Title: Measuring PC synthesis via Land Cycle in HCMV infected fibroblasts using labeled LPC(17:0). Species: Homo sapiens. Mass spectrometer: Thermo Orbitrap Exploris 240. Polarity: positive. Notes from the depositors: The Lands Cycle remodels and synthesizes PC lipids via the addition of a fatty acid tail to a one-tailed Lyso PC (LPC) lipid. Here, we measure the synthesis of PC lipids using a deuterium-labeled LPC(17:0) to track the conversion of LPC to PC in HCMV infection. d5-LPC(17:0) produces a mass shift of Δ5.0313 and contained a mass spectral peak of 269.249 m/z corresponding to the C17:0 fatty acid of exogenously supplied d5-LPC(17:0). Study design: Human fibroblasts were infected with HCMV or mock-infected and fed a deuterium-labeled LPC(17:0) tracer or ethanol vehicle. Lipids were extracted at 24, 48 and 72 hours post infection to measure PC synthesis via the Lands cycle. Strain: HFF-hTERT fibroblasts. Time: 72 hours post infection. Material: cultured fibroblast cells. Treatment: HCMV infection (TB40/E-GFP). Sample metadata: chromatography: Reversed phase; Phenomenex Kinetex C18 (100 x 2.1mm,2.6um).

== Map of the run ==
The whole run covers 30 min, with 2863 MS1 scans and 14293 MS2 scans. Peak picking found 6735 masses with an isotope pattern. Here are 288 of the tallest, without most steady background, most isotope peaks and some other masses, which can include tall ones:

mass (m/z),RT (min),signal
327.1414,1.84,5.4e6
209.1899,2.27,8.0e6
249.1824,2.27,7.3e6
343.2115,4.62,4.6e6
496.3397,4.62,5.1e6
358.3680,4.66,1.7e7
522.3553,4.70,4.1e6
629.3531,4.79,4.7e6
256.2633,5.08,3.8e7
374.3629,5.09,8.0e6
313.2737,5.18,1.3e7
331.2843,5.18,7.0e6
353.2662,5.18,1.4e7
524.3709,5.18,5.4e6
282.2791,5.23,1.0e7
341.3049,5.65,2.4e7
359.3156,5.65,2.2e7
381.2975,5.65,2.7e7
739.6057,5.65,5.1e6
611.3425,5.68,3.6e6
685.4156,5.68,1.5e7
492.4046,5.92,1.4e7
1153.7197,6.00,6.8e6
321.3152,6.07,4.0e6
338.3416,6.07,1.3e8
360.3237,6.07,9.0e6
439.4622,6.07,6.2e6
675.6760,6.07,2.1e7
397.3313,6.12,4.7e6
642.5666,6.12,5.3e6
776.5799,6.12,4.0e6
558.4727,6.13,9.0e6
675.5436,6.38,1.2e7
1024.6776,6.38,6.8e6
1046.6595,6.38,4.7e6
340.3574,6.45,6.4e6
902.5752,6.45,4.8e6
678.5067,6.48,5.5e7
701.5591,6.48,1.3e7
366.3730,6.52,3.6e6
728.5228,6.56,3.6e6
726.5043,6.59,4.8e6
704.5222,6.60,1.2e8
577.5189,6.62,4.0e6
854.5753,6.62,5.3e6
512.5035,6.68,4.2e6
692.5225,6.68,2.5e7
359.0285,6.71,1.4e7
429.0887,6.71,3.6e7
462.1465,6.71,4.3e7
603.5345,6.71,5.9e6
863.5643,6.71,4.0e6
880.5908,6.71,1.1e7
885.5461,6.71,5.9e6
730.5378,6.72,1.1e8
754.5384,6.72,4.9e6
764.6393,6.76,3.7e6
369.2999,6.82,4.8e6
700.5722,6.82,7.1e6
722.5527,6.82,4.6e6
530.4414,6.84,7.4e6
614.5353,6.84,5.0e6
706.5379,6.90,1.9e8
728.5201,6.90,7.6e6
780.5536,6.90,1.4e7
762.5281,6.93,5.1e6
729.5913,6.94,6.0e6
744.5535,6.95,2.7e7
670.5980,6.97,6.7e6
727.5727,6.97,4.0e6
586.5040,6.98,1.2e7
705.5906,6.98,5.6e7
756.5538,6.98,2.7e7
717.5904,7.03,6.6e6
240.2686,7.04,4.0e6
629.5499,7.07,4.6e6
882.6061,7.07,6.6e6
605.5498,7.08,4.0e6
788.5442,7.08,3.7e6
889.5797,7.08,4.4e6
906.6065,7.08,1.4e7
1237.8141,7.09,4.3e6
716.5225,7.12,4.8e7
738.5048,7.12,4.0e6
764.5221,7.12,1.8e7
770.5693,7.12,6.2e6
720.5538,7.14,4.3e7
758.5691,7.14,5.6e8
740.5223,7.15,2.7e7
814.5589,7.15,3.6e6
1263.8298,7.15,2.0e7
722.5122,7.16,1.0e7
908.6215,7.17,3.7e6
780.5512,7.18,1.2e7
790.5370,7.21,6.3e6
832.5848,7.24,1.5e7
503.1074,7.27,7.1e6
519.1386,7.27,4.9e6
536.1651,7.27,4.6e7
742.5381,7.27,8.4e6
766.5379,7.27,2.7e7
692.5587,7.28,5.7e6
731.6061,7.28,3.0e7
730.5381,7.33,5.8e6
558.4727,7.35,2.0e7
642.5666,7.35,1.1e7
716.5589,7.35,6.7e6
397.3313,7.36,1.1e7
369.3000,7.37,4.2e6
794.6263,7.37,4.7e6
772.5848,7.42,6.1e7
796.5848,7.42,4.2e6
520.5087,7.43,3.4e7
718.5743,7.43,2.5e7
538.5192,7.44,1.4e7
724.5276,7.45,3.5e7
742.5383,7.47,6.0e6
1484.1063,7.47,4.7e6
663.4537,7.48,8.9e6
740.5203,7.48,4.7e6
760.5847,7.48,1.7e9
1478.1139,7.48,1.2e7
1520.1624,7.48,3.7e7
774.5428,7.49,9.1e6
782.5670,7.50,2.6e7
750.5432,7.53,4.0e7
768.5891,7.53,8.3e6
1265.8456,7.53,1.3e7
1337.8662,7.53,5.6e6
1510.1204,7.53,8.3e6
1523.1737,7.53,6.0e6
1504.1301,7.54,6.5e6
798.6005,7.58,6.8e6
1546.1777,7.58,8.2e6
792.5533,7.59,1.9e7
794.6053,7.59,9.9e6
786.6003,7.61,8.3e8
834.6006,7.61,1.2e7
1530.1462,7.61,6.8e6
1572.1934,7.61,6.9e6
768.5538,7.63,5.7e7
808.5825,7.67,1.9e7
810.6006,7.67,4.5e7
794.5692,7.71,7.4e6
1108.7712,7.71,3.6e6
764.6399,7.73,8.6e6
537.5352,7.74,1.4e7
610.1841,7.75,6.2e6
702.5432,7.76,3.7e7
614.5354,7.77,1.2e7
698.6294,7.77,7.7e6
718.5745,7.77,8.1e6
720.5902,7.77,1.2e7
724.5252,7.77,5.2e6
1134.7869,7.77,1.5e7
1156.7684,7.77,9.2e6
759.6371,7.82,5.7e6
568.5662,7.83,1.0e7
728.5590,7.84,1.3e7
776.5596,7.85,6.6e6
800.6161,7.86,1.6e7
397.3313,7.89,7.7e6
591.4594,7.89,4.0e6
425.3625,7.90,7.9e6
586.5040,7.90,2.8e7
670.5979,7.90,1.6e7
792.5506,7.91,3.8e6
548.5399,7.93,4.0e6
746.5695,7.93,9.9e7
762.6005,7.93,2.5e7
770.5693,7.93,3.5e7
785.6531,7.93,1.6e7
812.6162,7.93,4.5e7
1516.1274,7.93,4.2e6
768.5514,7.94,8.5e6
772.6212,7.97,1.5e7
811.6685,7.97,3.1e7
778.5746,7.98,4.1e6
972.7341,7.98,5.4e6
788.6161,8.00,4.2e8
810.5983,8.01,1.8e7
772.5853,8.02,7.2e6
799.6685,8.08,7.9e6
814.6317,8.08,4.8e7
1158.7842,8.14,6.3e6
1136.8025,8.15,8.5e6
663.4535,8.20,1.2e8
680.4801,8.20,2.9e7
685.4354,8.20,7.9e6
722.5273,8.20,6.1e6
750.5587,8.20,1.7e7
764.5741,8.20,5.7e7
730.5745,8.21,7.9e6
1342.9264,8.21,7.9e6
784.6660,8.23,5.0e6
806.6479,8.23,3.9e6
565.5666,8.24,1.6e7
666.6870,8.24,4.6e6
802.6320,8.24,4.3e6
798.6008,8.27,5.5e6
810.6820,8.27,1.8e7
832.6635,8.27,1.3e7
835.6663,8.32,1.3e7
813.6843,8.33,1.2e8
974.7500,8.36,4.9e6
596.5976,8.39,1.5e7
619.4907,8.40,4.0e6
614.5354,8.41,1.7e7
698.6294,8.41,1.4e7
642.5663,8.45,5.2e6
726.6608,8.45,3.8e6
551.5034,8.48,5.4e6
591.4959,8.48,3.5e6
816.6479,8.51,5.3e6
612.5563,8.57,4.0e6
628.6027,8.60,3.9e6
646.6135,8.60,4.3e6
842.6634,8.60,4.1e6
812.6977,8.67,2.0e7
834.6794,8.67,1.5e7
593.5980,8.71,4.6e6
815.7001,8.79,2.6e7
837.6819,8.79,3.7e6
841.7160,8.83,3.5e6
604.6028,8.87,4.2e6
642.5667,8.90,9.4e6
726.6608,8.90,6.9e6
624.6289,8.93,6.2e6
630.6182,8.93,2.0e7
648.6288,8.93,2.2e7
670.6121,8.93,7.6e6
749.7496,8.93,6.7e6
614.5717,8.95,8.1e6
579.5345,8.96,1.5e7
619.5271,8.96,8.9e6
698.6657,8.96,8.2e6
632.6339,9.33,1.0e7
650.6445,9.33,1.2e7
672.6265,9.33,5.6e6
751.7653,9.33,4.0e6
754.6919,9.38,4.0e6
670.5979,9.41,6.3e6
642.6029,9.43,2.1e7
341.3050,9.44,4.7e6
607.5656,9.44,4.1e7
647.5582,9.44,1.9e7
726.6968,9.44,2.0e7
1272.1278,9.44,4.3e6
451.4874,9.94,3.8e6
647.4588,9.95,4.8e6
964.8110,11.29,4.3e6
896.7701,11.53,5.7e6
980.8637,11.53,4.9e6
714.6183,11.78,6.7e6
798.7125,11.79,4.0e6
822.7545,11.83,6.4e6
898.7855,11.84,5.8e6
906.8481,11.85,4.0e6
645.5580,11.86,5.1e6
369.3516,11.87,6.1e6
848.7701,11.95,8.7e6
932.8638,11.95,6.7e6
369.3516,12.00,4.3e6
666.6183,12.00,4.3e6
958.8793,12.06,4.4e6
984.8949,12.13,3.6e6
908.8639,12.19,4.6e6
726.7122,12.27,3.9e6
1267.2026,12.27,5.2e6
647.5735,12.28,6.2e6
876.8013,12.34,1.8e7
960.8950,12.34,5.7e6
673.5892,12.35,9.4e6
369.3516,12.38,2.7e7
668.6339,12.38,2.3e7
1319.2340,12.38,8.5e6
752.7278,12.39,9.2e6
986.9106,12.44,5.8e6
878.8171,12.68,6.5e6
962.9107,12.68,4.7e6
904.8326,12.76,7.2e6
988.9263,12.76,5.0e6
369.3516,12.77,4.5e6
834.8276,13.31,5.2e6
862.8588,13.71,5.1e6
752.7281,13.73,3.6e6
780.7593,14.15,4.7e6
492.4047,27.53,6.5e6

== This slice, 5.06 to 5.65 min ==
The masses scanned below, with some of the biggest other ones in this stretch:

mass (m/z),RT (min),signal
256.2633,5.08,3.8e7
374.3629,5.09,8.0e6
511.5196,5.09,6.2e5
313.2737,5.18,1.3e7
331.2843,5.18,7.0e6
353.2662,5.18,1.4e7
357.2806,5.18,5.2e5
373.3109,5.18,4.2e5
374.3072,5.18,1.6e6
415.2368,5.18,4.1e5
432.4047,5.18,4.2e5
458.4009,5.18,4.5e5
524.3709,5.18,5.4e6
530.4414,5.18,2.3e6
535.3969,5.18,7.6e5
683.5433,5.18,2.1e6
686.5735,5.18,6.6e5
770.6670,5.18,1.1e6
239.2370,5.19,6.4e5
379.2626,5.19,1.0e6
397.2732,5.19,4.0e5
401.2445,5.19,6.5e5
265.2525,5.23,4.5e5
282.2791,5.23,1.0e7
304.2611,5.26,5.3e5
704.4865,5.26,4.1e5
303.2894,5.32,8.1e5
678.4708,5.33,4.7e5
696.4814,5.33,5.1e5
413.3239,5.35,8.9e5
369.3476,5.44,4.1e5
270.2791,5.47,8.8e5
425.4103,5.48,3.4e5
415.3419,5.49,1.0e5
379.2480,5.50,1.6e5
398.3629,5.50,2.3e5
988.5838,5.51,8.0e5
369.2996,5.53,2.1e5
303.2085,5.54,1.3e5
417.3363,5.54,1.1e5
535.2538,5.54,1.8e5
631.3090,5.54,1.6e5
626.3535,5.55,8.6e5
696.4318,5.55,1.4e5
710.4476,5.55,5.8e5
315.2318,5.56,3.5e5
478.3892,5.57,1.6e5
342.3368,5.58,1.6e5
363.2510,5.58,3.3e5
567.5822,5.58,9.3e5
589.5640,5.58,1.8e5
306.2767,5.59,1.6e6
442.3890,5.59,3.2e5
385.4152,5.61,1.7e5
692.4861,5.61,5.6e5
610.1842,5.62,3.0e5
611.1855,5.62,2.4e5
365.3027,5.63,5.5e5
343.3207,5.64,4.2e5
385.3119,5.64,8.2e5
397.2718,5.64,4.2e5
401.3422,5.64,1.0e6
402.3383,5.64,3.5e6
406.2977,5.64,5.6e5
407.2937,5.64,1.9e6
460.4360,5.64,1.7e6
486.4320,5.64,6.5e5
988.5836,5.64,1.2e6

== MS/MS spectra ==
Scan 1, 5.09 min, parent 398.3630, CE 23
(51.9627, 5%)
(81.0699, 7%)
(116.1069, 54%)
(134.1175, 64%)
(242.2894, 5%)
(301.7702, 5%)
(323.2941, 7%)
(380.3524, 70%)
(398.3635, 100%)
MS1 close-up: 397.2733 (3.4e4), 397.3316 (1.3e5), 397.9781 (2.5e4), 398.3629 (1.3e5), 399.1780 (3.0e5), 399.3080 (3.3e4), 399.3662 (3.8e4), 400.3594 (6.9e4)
Tentatively the lipid FA 18:1 amide of diisopropanolamine (C24H47NO3, [M+H]+).
Peak assignments: m/z 398.3635 C24H48NO3+ precursor; m/z 380.3524 C24H46NO2+ (loss of H2O); m/z 323.2941 C21H39O2+ (loss of C3H9NO); m/z 134.1175 C6H16NO2+; m/z 116.1069 C6H14NO+; m/z 81.0699 C6H9+

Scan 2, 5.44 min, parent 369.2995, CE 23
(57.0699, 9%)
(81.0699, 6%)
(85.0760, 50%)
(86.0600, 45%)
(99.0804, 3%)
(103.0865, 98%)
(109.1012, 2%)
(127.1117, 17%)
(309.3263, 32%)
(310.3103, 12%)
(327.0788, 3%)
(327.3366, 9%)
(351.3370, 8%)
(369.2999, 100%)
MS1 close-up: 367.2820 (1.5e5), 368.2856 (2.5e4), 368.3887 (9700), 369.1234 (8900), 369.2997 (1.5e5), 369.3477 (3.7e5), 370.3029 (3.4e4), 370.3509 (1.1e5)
Ion formula C22H41O4+; adduct and structure open. A better scan would help confirm this. Some main peaks are unassigned, so the spectrum may be mixed. The spectrum may be mixed.

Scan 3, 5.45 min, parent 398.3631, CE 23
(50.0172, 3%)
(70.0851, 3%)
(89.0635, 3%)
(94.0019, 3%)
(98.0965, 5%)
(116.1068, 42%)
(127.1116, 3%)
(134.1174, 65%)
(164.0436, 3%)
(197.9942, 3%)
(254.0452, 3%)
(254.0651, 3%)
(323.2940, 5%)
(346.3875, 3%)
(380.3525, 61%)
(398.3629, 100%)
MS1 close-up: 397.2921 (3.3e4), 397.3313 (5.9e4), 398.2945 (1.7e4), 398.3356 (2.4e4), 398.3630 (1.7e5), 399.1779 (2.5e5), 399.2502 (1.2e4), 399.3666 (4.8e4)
Tentatively the lipid FA 18:1 amide of diisopropanolamine (C24H47NO3, [M+H]+).
Peak assignments: m/z 398.3629 C24H48NO3+ precursor; m/z 380.3525 C24H46NO2+ (loss of H2O); m/z 323.2940 C21H39O2+ (loss of C3H9NO); m/z 134.1174 C6H16NO2+; m/z 127.1116 C8H15O+; m/z 116.1068 C6H14NO+; m/z 98.0965 C6H12N+

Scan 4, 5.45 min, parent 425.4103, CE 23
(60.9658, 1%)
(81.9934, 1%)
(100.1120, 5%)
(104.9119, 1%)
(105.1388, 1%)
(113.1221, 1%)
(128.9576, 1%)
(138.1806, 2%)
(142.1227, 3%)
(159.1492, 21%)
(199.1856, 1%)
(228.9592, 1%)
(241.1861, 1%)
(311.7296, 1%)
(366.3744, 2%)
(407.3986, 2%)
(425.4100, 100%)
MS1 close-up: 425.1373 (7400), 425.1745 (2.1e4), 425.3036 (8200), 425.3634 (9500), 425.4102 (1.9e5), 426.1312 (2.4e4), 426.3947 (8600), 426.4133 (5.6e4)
Best ion formula, uncertain: C26H53N2O2+.
Peak assignments: m/z 425.4100 C26H53N2O2+ precursor; m/z 407.3986 C26H51N2O+ (loss of H2O); m/z 159.1492 C8H19N2O+; m/z 142.1227 C8H16NO+; m/z 100.1120 C6H14N+

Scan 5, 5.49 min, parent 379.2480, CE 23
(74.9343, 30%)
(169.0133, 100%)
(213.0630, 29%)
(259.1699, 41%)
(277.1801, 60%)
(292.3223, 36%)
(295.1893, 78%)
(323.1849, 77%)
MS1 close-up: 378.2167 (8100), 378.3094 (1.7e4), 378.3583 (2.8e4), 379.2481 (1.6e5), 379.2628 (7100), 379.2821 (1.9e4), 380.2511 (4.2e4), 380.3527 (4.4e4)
Best ion formula, uncertain: C22H35O5+.
Peak assignments: m/z 323.1849 C18H27O5+ (loss of C4H8); m/z 295.1893 C17H27O4+ (loss of C5H8O); m/z 277.1801 C17H25O3+; m/z 259.1699 C17H23O2+; m/z 169.0133 C7H5O5+

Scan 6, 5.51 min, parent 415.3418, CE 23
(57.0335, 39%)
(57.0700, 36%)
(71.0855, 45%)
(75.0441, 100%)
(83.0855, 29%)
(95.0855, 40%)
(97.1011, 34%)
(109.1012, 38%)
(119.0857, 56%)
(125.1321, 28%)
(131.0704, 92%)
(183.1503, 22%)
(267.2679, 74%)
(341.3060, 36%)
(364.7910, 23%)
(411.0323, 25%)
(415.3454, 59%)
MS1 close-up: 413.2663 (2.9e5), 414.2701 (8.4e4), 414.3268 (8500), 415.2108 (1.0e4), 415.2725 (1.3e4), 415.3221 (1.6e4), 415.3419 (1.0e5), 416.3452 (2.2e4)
Formula candidates: C24H47O5+ 0.89. The first would be C24H46O5 as [M+H]+. If C24H47O5+: fragments: 267.2679 C18H35O+, 131.0704 C6H11O3+, 125.1321 C9H17+, 119.0857 C9H11+, 109.1012 C8H13+, 97.1011 C7H13+, 95.0855 C7H11+, 83.0855 C6H11+, 75.0441 C3H7O2+, 71.0855 C5H11+, 57.0700 C4H9+, 57.0335 C3H5O+.

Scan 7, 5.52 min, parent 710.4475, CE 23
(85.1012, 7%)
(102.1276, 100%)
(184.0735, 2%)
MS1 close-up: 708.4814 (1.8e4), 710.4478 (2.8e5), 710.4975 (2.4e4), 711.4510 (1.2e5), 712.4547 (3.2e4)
Formula candidates: C35H66N3NaO8P+ 0.13.

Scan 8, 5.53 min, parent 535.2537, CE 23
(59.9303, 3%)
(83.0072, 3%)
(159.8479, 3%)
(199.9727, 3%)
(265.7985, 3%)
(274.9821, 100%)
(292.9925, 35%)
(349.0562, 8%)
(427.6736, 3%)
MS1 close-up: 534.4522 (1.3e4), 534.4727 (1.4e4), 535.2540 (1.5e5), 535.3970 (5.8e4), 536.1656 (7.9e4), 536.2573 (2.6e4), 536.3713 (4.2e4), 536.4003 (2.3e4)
Formula candidates: C28H39O10+ 0.85. The first would be C28H38O10 as [M+H]+.

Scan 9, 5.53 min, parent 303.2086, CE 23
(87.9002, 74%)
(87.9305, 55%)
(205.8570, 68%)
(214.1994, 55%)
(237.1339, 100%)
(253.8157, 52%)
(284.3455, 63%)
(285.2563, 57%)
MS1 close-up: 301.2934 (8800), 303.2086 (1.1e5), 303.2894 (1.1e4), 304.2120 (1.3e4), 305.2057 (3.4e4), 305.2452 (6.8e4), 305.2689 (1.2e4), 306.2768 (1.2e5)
Best ion formula, uncertain: C18H32KO+. Another ion of the same compound would help confirm this. Some main peaks are unassigned, so the spectrum may be mixed.

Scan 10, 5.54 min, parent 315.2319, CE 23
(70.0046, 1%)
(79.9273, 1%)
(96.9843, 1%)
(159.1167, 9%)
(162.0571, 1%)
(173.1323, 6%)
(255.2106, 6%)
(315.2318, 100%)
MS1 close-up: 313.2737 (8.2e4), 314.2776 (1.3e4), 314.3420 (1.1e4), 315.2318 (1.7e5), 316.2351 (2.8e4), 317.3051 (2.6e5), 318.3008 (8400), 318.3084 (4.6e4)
Ion C21H31O2+, likely [M+H]+ of C21H30O2; structure open. Likely class: Prenol lipids.
Chance of each structure for C21H30O2 [M+H]+: Methyl dehydroabietate, COC(=O)C1(C)CCCC2(C)c3ccc(C(C)C)cc3CCC12, p=0.49; Cc1c(C(C)C)ccc2c1CCC1C(C)(C(=O)O)CCCC21C, p=0.06; not listed, p=0.45
Peak assignments: m/z 315.2318 C21H31O2+ precursor; m/z 255.2106 C19H27+ (loss of C2H4O2); m/z 173.1323 C13H17+; m/z 159.1167 C12H15+

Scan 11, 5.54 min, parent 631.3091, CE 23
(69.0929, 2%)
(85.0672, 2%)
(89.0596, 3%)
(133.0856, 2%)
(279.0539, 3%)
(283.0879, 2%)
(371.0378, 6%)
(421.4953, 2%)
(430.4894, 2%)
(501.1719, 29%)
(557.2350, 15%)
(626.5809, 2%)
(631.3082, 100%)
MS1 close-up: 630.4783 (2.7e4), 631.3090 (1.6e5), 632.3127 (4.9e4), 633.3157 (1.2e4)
No annotation.

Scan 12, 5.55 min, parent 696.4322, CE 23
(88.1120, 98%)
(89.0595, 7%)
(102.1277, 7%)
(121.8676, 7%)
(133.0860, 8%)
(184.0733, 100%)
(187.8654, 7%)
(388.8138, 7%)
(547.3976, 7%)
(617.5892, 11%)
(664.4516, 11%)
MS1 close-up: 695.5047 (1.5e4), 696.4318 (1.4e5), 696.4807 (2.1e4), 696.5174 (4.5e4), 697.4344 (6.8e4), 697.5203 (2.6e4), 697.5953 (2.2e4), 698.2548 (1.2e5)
Formula candidates: C37H62NO11+ 0.78.

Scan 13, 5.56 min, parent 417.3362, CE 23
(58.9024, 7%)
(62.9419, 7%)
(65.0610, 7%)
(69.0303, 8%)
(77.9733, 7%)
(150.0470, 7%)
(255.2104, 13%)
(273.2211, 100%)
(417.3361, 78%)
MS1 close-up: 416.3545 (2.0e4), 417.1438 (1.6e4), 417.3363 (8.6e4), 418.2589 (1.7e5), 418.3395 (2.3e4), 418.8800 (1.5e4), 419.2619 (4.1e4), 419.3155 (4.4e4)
Tentatively Tigogenin, CC1CCC2(OC1)OC1CC3C4CCC5CC(O)CCC5(C)C4CCC3(C)C1C2C (C27H44O3, [M+H]+).
Chance of each structure for C27H44O3 [M+H]+: Tigogenin, CC1CCC2(OC1)OC1CC3C4CCC5CC(O)CCC5(C)C4CCC3(C)C1C2C, p=0.53; CC1=C(CCC(C)CO)OC2CC3C4CCC5CC(O)CCC5(C)C4CCC3(C)C12, p=0.10; CC1CCC2(OC1)OC1CC3C4CCC5CCCCC5(C)C4CC(O)C3(C)C1C2C, p=0.06; CC1CCC2(OC1)OC1CC3C4CCC5CCC(O)CC5(C)C4CCC3(C)C1C2C, p=0.05; not listed, p=0.26
Peak assignments: m/z 417.3361 C27H45O3+ precursor; m/z 273.2211 C19H29O+; m/z 255.2104 C19H27+

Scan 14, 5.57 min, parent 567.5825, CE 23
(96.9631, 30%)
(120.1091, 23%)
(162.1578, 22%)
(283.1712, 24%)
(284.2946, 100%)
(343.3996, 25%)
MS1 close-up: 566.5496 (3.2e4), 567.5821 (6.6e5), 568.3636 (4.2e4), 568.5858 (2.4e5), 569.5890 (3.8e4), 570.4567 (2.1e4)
Best ion formula, uncertain: C36H75N2O2+. A better scan would help confirm this.

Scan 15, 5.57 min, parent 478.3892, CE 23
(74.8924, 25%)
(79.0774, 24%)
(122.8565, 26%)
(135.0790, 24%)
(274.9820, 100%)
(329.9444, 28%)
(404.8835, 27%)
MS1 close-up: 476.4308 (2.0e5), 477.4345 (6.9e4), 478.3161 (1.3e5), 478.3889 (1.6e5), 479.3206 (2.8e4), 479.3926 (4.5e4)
Best ion formula, uncertain: C29H52NO4+. A better scan would help confirm this. Some main peaks are unassigned, so the spectrum may be mixed.

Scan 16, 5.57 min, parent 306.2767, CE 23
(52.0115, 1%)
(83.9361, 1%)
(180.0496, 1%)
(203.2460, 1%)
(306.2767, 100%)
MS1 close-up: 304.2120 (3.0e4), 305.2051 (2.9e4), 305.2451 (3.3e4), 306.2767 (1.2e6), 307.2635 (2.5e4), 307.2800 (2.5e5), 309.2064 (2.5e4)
Ion formula C18H37NNaO+; adduct and structure open. Another ion of the same compound would help confirm this.

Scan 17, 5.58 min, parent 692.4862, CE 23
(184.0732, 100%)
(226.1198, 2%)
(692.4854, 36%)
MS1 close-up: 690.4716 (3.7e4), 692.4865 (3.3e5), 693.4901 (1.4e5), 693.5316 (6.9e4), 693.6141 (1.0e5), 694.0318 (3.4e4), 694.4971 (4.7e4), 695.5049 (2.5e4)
Best ion formula, uncertain: C36H71NO9P+. Likely class: Glycerophospholipids.
Peak assignments: m/z 692.4854 C36H71NO9P+ precursor; m/z 184.0732 C5H15NO4P+

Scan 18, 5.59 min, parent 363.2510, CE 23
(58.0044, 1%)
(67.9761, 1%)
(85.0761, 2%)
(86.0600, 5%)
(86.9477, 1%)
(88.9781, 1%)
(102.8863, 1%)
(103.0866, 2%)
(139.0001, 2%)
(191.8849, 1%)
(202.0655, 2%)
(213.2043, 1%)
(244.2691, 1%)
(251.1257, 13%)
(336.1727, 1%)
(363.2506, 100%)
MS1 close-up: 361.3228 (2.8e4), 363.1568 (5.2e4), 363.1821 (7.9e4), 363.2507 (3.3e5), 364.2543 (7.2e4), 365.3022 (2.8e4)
Best ion formula, uncertain: C20H36NaO4+. A better scan would help confirm this.
Peak assignments: m/z 363.2506 C20H36NaO4+ precursor; m/z 251.1257 C12H20NaO4+; m/z 139.0001 C4H4NaO4+

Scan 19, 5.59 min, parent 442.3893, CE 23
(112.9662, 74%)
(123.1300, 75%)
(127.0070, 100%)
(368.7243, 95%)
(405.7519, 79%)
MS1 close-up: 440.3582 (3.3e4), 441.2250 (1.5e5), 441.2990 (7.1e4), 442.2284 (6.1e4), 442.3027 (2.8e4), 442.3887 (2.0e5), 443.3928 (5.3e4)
Best ion formula, uncertain: C26H52NO4+.

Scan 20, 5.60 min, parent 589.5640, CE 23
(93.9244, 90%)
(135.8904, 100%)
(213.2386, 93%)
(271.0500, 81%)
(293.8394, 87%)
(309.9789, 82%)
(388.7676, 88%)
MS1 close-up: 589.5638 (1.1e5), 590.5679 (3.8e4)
Likely inorganic or metal-containing ion.

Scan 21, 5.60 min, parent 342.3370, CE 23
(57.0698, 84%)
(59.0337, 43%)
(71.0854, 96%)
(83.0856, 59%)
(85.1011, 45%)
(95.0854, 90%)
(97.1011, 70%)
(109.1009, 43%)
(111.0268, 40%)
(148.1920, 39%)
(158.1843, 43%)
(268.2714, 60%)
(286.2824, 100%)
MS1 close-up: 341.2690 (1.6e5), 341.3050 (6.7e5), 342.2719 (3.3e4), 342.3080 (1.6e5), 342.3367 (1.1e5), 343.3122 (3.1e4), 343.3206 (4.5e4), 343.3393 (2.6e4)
Best ion formula, uncertain: C21H44NO2+. The spectrum may be mixed.
Peak assignments: m/z 109.1009 C8H13+; m/z 97.1011 C7H13+; m/z 95.0854 C7H11+; m/z 85.1011 C6H13+; m/z 83.0856 C6H11+; m/z 71.0854 C5H11+; m/z 57.0698 C4H9+

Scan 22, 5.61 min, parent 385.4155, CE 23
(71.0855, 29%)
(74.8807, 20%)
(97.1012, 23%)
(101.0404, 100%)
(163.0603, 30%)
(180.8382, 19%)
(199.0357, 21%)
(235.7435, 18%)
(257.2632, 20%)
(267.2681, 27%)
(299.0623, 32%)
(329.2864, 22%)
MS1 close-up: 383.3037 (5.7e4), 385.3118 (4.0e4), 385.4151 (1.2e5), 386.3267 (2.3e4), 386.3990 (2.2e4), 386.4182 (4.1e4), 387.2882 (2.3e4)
Best ion formula, uncertain: C24H53N2O+. A better scan would help confirm this.

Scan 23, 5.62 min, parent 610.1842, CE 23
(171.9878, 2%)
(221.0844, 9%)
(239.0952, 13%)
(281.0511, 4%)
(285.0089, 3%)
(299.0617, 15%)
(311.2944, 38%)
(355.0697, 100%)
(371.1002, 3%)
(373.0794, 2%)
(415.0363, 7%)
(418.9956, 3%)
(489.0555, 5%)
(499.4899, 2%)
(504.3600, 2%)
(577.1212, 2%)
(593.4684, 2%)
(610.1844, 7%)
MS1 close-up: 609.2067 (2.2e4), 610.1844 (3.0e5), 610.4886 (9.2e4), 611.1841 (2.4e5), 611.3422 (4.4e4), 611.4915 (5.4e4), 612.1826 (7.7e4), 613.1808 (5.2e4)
Likely siloxane background ion.

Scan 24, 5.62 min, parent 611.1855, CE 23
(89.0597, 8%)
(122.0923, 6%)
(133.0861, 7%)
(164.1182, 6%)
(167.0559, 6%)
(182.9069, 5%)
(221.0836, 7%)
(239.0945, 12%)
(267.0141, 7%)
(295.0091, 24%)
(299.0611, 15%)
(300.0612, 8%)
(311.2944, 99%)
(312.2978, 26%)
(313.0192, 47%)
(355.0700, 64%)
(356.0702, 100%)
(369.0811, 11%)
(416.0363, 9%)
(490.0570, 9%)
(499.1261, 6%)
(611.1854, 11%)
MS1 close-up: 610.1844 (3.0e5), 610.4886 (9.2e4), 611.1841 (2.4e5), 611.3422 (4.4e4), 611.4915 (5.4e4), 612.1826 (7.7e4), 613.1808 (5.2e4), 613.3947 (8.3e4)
Not annotated.

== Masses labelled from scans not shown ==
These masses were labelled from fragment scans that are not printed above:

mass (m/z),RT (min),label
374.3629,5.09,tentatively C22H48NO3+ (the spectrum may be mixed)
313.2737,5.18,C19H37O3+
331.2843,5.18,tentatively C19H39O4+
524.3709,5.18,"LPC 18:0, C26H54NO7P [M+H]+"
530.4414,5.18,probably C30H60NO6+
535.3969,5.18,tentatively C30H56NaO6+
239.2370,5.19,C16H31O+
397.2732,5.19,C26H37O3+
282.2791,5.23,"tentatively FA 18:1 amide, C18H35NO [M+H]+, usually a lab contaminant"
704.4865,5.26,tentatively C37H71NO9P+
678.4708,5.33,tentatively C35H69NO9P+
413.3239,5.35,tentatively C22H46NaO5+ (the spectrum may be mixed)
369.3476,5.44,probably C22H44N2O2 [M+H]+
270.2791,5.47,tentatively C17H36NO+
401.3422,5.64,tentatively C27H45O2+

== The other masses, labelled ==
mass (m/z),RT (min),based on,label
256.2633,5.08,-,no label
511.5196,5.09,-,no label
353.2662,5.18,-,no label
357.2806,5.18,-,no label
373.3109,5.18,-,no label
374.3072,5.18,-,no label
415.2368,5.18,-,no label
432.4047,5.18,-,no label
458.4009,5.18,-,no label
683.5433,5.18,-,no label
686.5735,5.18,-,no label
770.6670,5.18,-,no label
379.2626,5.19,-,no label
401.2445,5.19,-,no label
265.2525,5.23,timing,"probably [M+H-NH3]+ of the molecule that gives 282.2791 (tentatively FA 18:1 amide), usually a lab contaminant"
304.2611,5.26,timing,"probably [M+Na]+ of the molecule that gives 282.2791 (tentatively FA 18:1 amide), usually a lab contaminant"
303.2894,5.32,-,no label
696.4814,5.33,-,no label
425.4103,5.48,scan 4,tentatively C26H53N2O2+
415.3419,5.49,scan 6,no label
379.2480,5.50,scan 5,tentatively C22H35O5+
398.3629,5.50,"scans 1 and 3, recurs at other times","tentatively FA 18:1 amide of diisopropanolamine, C24H47NO3 [M+H]+, usually a lab contaminant (perhaps background, or a peak's tail)"
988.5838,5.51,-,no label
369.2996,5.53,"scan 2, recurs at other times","probably C22H41O4+ (the spectrum may be mixed) (perhaps background, or a peak's tail)"
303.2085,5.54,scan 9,tentatively C18H32KO+ (the spectrum may be mixed)
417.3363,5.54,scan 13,"tentatively Tigogenin, C27H44O3 [M+H]+"
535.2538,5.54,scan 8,no label
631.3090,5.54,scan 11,no label
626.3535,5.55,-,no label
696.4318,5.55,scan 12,no label
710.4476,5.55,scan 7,no label
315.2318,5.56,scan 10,probably C21H30O2 [M+H]+
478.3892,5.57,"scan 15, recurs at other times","tentatively C29H52NO4+ (the spectrum may be mixed) (perhaps background, or a peak's tail)"
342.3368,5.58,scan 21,tentatively C21H44NO2+ (the spectrum may be mixed)
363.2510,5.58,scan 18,tentatively C20H36NaO4+
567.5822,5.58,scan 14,tentatively C36H75N2O2+
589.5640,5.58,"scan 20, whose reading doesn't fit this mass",no label
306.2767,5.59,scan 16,probably C18H37NNaO+
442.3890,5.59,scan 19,tentatively C26H52NO4+
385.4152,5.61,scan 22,tentatively C24H53N2O+
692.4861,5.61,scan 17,tentatively C36H71NO9P+
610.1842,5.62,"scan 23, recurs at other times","probably a siloxane background ion (perhaps background, or a peak's tail)"
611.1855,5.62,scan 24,no label
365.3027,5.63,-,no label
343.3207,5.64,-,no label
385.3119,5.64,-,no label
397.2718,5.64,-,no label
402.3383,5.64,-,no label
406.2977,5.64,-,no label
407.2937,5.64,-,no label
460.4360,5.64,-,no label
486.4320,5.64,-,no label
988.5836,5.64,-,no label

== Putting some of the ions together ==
- At 5.23 min, 3 masses probably come from one molecule, tentatively FA 18:1 amide (C18H35NO), usually a lab contaminant: 282.2791 [M+H]+, 304.2611 [M+Na]+ and 265.2525 [M+H-NH3]+.